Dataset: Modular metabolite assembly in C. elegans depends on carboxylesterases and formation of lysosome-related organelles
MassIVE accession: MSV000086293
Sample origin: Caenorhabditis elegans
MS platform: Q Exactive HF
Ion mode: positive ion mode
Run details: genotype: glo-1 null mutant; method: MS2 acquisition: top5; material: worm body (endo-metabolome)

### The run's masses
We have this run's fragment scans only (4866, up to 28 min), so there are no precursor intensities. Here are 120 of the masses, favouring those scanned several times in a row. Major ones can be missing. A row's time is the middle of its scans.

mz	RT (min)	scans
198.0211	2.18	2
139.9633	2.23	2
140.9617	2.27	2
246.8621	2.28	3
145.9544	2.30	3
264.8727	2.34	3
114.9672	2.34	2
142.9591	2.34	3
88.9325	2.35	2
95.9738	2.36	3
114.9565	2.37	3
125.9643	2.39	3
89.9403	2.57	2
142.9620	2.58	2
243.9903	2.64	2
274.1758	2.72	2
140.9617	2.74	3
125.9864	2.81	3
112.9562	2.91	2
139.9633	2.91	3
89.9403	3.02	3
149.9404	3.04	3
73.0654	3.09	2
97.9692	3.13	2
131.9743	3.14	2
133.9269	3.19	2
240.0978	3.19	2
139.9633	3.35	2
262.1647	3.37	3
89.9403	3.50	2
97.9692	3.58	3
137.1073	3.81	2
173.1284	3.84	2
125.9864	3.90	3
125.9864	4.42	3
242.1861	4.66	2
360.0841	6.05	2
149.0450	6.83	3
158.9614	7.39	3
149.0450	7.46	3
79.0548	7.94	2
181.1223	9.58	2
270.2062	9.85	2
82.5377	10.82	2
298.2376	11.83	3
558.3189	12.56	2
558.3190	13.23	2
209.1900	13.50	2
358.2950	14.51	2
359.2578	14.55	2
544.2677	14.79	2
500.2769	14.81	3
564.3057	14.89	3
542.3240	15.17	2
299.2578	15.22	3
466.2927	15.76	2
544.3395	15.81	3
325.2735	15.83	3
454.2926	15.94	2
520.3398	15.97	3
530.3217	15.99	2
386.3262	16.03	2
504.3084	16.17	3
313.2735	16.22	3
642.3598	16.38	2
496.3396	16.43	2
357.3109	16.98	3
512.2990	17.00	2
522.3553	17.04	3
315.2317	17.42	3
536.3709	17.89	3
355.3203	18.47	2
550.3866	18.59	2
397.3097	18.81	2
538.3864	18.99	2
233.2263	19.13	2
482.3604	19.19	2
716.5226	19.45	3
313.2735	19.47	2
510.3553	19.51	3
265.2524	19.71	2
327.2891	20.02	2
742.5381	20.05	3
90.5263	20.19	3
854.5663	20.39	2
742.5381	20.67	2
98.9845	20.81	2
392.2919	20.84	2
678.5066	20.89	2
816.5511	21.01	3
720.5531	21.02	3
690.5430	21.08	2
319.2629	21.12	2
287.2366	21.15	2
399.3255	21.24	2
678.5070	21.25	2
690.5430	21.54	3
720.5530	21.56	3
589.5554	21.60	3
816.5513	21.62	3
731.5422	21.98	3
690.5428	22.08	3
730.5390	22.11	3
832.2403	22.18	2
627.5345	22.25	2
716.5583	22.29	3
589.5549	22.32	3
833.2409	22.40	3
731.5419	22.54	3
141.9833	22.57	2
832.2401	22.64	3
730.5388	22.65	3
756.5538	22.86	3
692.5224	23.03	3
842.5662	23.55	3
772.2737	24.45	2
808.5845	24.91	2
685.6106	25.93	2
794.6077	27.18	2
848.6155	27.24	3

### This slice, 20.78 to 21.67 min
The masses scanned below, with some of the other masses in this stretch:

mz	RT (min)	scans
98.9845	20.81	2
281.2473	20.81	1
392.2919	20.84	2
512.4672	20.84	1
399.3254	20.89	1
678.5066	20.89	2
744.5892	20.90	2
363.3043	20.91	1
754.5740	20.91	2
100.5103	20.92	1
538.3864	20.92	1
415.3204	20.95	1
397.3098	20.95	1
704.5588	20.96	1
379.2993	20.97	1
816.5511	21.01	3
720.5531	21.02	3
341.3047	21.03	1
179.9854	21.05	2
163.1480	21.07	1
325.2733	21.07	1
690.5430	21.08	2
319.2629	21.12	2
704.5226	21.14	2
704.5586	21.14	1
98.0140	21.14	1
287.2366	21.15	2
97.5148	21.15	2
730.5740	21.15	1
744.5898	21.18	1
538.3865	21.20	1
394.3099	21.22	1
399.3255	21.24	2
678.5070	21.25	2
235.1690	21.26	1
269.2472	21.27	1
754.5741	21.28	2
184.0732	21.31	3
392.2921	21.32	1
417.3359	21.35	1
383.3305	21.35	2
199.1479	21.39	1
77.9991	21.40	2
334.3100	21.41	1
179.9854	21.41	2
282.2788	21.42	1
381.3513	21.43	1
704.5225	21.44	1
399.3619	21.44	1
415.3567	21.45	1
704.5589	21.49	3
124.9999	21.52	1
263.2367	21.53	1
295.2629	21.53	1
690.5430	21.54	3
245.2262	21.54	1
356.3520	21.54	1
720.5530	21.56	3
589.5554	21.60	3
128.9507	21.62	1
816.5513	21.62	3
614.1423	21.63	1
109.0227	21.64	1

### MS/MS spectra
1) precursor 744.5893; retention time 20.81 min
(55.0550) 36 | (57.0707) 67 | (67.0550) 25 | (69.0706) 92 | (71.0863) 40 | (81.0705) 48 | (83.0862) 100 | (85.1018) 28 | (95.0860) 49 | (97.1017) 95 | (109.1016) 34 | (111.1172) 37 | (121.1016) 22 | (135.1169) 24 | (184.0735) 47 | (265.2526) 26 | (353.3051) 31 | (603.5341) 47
C42H83NO7P+; most likely C42H82NO7P as [M+H]+. No structure assigned. Estimated probability 0.94.

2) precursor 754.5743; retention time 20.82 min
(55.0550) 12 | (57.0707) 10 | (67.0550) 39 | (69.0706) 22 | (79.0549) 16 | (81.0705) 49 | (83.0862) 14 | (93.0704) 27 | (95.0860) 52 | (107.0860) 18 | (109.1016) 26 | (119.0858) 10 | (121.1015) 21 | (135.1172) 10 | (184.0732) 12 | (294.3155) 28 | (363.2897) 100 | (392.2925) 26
Fragments: 363.2897 C23H39O3+, 95.0860 C7H11+, 81.0705 C6H9+. The ion is C43H81NO7P+. Estimated probability 1.00. Class: Glycerophospholipids.

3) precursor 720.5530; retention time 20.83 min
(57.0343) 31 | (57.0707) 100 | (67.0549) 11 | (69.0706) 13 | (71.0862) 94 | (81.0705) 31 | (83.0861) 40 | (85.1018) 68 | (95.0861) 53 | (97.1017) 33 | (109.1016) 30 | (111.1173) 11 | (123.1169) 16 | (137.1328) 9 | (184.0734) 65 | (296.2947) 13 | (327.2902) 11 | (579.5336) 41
Peaks explained: 184.0734 C5H15NO4P+, 85.1018 C6H13+, 71.0862 C5H11+, 57.0707 C4H9+. The ion is C39H79NO8P+. Estimated probability 1.00. Class: Glycerophospholipids.

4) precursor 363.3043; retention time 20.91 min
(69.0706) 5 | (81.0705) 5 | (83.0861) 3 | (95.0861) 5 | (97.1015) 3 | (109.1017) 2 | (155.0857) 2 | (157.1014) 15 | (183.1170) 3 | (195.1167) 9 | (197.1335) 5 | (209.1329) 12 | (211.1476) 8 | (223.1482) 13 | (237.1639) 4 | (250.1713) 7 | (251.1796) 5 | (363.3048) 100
The ion is C27H39+. Estimated probability 0.91.

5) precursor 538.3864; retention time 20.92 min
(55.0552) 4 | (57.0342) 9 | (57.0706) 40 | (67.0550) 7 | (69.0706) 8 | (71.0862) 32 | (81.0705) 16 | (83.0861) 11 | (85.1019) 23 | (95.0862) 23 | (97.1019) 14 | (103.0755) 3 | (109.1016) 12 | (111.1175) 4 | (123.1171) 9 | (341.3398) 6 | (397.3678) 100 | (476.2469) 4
Fragment formulas: 97.1019 C7H13+, 95.0862 C7H11+, 85.1019 C6H13+, 81.0705 C6H9+, 71.0862 C5H11+, 57.0706 C4H9+. Lipid: LPE 22:0 (C27H56NO7P, [M+H]+).

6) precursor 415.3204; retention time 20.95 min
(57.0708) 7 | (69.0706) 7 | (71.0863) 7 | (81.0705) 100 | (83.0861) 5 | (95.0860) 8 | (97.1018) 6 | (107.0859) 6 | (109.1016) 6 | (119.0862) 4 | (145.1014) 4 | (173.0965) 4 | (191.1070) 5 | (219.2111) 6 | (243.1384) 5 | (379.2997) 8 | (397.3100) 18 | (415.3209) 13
The ion is C27H43O3+. Estimated probability 1.00.

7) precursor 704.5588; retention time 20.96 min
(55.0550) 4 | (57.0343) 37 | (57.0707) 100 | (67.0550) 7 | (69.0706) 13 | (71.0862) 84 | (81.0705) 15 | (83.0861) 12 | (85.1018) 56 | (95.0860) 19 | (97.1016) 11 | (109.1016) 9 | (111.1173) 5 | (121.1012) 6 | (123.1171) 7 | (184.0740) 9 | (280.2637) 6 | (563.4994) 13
The ion is C39H79NO7P+. Estimated probability 0.96.

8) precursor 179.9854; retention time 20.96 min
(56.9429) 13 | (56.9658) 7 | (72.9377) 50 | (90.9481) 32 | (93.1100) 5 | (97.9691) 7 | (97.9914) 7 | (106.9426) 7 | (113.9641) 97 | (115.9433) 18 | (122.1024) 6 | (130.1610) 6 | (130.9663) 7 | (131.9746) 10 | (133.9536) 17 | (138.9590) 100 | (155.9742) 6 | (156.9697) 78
Probably not a sample metabolite as such: iron adduct ion, FeC5H6N3O+. Estimated probability 0.94.

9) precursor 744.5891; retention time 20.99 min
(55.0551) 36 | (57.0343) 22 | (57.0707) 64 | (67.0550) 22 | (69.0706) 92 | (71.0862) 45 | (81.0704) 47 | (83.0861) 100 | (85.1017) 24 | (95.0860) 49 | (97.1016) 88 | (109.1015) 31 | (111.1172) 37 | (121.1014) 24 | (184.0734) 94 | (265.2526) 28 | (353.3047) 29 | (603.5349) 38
Level 3: PC O-34:2 | C42H82NO7P | [M+H]+.

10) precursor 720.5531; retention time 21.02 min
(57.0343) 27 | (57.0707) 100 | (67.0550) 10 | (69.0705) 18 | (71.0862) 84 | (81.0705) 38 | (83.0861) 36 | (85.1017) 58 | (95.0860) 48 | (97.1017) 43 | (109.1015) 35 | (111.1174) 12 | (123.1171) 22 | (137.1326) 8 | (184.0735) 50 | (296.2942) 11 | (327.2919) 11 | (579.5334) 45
Assigned ions: 184.0735 C5H15NO4P+, 97.1017 C7H13+, 95.0860 C7H11+, 85.1017 C6H13+, 71.0862 C5H11+, 57.0707 C4H9+. The ion is C39H79NO8P+. Estimated probability 1.00.

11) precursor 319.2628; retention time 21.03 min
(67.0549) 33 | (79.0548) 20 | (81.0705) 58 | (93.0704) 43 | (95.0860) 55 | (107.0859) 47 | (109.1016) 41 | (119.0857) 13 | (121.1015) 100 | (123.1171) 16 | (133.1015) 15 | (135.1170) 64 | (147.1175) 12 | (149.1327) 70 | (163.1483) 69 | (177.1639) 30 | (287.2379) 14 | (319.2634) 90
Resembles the [M+H]+ spectrum of FA 18:4 ethyl ester (m/z 305.2475); the precursor differs by +CH2. That gives C21H34O2 ([M+H]+). Likely change: one more CH2 (methylated form or homolog). The scaffold is a hypothesis.

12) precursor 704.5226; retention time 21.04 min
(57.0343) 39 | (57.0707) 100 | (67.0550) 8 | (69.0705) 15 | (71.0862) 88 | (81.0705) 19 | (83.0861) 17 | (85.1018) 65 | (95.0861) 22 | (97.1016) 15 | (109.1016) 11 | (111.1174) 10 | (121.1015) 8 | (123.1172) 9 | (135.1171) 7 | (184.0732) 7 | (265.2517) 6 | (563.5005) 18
The ion is C38H75NO8P+. Estimated probability 1.00.

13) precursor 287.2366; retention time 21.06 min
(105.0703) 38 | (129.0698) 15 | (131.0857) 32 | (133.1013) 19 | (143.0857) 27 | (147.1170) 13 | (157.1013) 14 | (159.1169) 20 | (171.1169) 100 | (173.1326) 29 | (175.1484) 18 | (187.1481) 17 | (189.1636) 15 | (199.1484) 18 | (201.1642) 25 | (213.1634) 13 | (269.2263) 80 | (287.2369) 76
Precursor loses H2O to 269.2263. Fragment formulas: 171.1169 C13H15+, 131.0857 C10H11+, 105.0703 C8H9+. C20H31O+; most likely C20H32O2 as [M+H-H2O]+. No structure assigned. Estimated probability 0.84.

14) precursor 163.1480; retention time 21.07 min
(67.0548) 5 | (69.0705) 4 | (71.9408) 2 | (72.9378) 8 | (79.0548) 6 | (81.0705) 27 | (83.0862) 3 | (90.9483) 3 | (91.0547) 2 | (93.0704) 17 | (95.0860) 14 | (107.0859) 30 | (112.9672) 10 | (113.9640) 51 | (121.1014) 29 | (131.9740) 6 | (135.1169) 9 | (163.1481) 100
Precursor loses C2H4 to 135.1169, C3H6 to 121.1014, C4H8 to 107.0859, C5H8 to 95.0860. The ion is C12H19+. Estimated probability 0.99.

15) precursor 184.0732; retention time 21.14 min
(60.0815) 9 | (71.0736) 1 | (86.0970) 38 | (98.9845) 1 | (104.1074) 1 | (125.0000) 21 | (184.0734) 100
The ion is C5H15NO4P+. Possibly formed in the source. Estimated probability 1.00.

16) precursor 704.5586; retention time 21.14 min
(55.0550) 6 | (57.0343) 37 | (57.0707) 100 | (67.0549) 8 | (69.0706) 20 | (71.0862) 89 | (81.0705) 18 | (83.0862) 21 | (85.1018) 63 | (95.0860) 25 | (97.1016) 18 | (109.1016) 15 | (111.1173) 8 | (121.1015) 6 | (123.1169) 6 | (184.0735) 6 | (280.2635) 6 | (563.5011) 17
Assigned ions: 71.0862 C5H11+, 57.0707 C4H9+. The ion is C39H79NO7P+. Estimated probability 0.96. Class: Glycerophospholipids.

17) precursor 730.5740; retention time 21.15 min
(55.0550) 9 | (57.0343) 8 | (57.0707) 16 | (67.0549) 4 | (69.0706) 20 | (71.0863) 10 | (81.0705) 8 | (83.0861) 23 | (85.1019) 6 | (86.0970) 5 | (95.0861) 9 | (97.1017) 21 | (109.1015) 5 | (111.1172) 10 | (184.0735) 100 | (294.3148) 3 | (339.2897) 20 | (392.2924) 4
Fragments: 184.0735 C5H15NO4P+, 97.1017 C7H13+, 83.0861 C6H11+, 69.0706 C5H9+. The ion is C41H81NO7P+. Estimated probability 0.99.

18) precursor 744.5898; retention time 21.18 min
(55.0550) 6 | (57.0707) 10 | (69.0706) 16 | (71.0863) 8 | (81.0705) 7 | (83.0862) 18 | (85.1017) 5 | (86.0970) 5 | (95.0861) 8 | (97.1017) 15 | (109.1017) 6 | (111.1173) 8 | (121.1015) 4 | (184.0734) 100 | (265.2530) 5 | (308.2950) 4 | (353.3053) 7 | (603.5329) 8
Peaks explained: 184.0734 C5H15NO4P+, 83.0862 C6H11+, 69.0706 C5H9+. Level 3: PC O-34:2 | C42H82NO7P | [M+H]+.

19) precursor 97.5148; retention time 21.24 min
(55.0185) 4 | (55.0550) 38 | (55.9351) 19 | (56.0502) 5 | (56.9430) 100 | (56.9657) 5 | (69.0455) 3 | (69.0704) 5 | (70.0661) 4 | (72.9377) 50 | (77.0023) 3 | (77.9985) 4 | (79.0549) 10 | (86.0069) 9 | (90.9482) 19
No confident match or formula.

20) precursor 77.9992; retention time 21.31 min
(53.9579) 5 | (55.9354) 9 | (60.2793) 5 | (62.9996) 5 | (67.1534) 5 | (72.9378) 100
Likely inorganic or metal-containing ion. Estimated probability 0.65.

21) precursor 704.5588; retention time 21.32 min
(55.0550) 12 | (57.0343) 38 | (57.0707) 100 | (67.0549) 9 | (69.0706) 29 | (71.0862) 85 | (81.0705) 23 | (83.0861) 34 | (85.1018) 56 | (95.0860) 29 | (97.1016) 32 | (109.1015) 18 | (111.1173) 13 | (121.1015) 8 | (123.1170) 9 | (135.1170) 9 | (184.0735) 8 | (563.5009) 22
The ion is C39H79NO7P+. Estimated probability 0.96.

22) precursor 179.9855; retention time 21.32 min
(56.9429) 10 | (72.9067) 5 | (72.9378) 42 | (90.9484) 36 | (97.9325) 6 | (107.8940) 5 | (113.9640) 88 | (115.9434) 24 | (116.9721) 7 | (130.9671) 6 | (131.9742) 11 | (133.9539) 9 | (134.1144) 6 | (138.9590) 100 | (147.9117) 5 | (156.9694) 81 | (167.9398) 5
Probably not a sample metabolite as such: iron adduct ion, FeC5H6N3O+. Estimated probability 0.94.

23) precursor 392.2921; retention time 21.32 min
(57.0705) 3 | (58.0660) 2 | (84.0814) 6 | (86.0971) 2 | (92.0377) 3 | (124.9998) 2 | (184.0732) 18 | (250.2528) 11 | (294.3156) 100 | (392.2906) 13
Precursor loses H3PO4 to 294.3156. Fragments with one fitting formula: 84.0814 C5H10N+.

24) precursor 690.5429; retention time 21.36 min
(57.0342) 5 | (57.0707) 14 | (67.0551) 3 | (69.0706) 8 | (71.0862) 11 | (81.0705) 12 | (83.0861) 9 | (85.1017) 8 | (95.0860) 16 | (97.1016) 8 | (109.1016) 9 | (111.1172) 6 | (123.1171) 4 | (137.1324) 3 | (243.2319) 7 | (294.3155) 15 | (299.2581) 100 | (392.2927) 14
The ion is C38H77NO7P+.

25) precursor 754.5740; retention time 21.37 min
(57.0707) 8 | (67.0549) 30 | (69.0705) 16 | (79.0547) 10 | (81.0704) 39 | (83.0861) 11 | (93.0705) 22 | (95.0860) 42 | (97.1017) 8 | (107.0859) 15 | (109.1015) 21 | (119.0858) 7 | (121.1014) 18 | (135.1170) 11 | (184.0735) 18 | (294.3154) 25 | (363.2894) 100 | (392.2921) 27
Assigned ions: 95.0860 C7H11+, 81.0704 C6H9+, 67.0549 C5H7+. The ion is C43H81NO7P+. Estimated probability 1.00. Class: Glycerophospholipids.

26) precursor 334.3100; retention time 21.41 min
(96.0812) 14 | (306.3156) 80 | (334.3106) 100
Precursor loses CO to 306.3156. The ion is C22H40NO+.

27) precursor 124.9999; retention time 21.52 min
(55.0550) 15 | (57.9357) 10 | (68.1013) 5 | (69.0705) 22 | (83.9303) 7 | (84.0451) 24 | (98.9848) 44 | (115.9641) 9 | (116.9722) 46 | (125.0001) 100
The ion is C2H6O4P+. Possibly formed in the source.

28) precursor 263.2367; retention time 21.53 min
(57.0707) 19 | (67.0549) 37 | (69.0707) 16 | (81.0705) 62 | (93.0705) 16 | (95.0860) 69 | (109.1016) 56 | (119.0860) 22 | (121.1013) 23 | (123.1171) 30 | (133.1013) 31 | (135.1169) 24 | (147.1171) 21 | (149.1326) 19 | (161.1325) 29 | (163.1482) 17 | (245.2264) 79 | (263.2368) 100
Precursor loses H2O to 245.2264. The ion is C18H31O+. Estimated probability 1.00. Class: Fatty Acyls.

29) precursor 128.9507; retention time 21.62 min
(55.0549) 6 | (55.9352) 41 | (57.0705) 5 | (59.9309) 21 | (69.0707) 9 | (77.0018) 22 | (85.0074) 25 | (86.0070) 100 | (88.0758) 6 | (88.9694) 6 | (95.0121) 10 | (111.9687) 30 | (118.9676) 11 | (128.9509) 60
Unassigned.

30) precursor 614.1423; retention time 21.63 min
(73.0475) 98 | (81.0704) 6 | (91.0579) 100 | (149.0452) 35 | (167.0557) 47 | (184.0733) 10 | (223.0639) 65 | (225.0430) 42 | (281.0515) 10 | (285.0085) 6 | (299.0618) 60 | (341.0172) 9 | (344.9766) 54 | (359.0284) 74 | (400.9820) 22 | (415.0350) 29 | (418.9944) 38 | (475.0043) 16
Fragments with one fitting formula: 149.0452 C5H9O5+, 81.0704 C6H9+.

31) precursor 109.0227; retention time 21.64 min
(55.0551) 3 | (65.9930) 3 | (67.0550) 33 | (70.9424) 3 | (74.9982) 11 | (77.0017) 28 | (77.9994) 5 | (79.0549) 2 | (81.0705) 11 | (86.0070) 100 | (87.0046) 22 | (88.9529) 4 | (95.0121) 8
No confident match or formula.

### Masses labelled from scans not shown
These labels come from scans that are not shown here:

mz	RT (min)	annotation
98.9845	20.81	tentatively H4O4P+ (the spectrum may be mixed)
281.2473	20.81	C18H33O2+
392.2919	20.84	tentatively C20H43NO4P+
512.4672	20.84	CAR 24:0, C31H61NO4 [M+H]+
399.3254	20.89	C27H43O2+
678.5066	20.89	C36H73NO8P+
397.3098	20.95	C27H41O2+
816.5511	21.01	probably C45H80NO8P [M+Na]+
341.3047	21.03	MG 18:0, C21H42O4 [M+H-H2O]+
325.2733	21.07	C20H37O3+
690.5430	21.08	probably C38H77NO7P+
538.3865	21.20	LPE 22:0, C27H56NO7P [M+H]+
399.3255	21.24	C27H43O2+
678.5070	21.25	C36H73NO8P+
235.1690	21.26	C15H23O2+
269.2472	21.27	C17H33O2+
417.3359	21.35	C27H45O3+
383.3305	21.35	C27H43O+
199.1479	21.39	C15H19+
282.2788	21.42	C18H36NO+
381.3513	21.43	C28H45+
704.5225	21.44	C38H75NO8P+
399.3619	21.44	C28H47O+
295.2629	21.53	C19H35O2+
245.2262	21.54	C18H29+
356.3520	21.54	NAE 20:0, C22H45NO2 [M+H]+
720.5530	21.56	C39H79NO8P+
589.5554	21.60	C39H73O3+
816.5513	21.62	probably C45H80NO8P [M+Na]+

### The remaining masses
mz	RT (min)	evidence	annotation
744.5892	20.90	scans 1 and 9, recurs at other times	PC O-34:2, C42H82NO7P [M+H]+ (perhaps background, or a peak's tail)
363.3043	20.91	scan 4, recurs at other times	C27H39+ (perhaps background, or a peak's tail)
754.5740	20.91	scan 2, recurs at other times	C43H81NO7P+ (perhaps background, or a peak's tail)
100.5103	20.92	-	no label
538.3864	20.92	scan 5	LPE 22:0, C27H56NO7P [M+H]+
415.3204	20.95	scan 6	C27H43O3+
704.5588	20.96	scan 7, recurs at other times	C39H79NO7P+ (perhaps background, or a peak's tail)
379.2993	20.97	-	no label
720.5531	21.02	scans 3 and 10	C39H79NO8P+
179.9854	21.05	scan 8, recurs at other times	probably an iron adduct ion (perhaps background, or a peak's tail)
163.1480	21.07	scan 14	C12H19+
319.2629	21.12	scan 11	probably C21H34O2 [M+H]+
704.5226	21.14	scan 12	C38H75NO8P+
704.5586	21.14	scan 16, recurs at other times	C39H79NO7P+ (perhaps background, or a peak's tail)
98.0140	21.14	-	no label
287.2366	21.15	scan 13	probably C20H32O2 [M+H-H2O]+
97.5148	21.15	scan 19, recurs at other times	no label (perhaps background, or a peak's tail)
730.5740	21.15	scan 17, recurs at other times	C41H81NO7P+ (perhaps background, or a peak's tail)
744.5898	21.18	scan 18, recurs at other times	PC O-34:2, C42H82NO7P [M+H]+ (perhaps background, or a peak's tail)
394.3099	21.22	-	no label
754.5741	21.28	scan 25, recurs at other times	C43H81NO7P+ (perhaps background, or a peak's tail)
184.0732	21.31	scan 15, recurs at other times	C5H15NO4P+ (perhaps background, or a peak's tail)
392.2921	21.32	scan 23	no label
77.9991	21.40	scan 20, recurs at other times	probably an inorganic or metal-containing ion (perhaps background, or a peak's tail)
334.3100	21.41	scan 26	probably C22H40NO+
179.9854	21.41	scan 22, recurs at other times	probably an iron adduct ion (perhaps background, or a peak's tail)
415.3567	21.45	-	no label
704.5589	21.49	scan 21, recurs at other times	C39H79NO7P+ (perhaps background, or a peak's tail)
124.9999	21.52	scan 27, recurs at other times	probably C2H6O4P+ (perhaps background, or a peak's tail)
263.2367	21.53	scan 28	C18H31O+
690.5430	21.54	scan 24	probably C38H77NO7P+
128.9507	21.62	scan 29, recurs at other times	no label (perhaps background, or a peak's tail)
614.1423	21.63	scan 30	no label
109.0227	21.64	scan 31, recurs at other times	no label (perhaps background, or a peak's tail)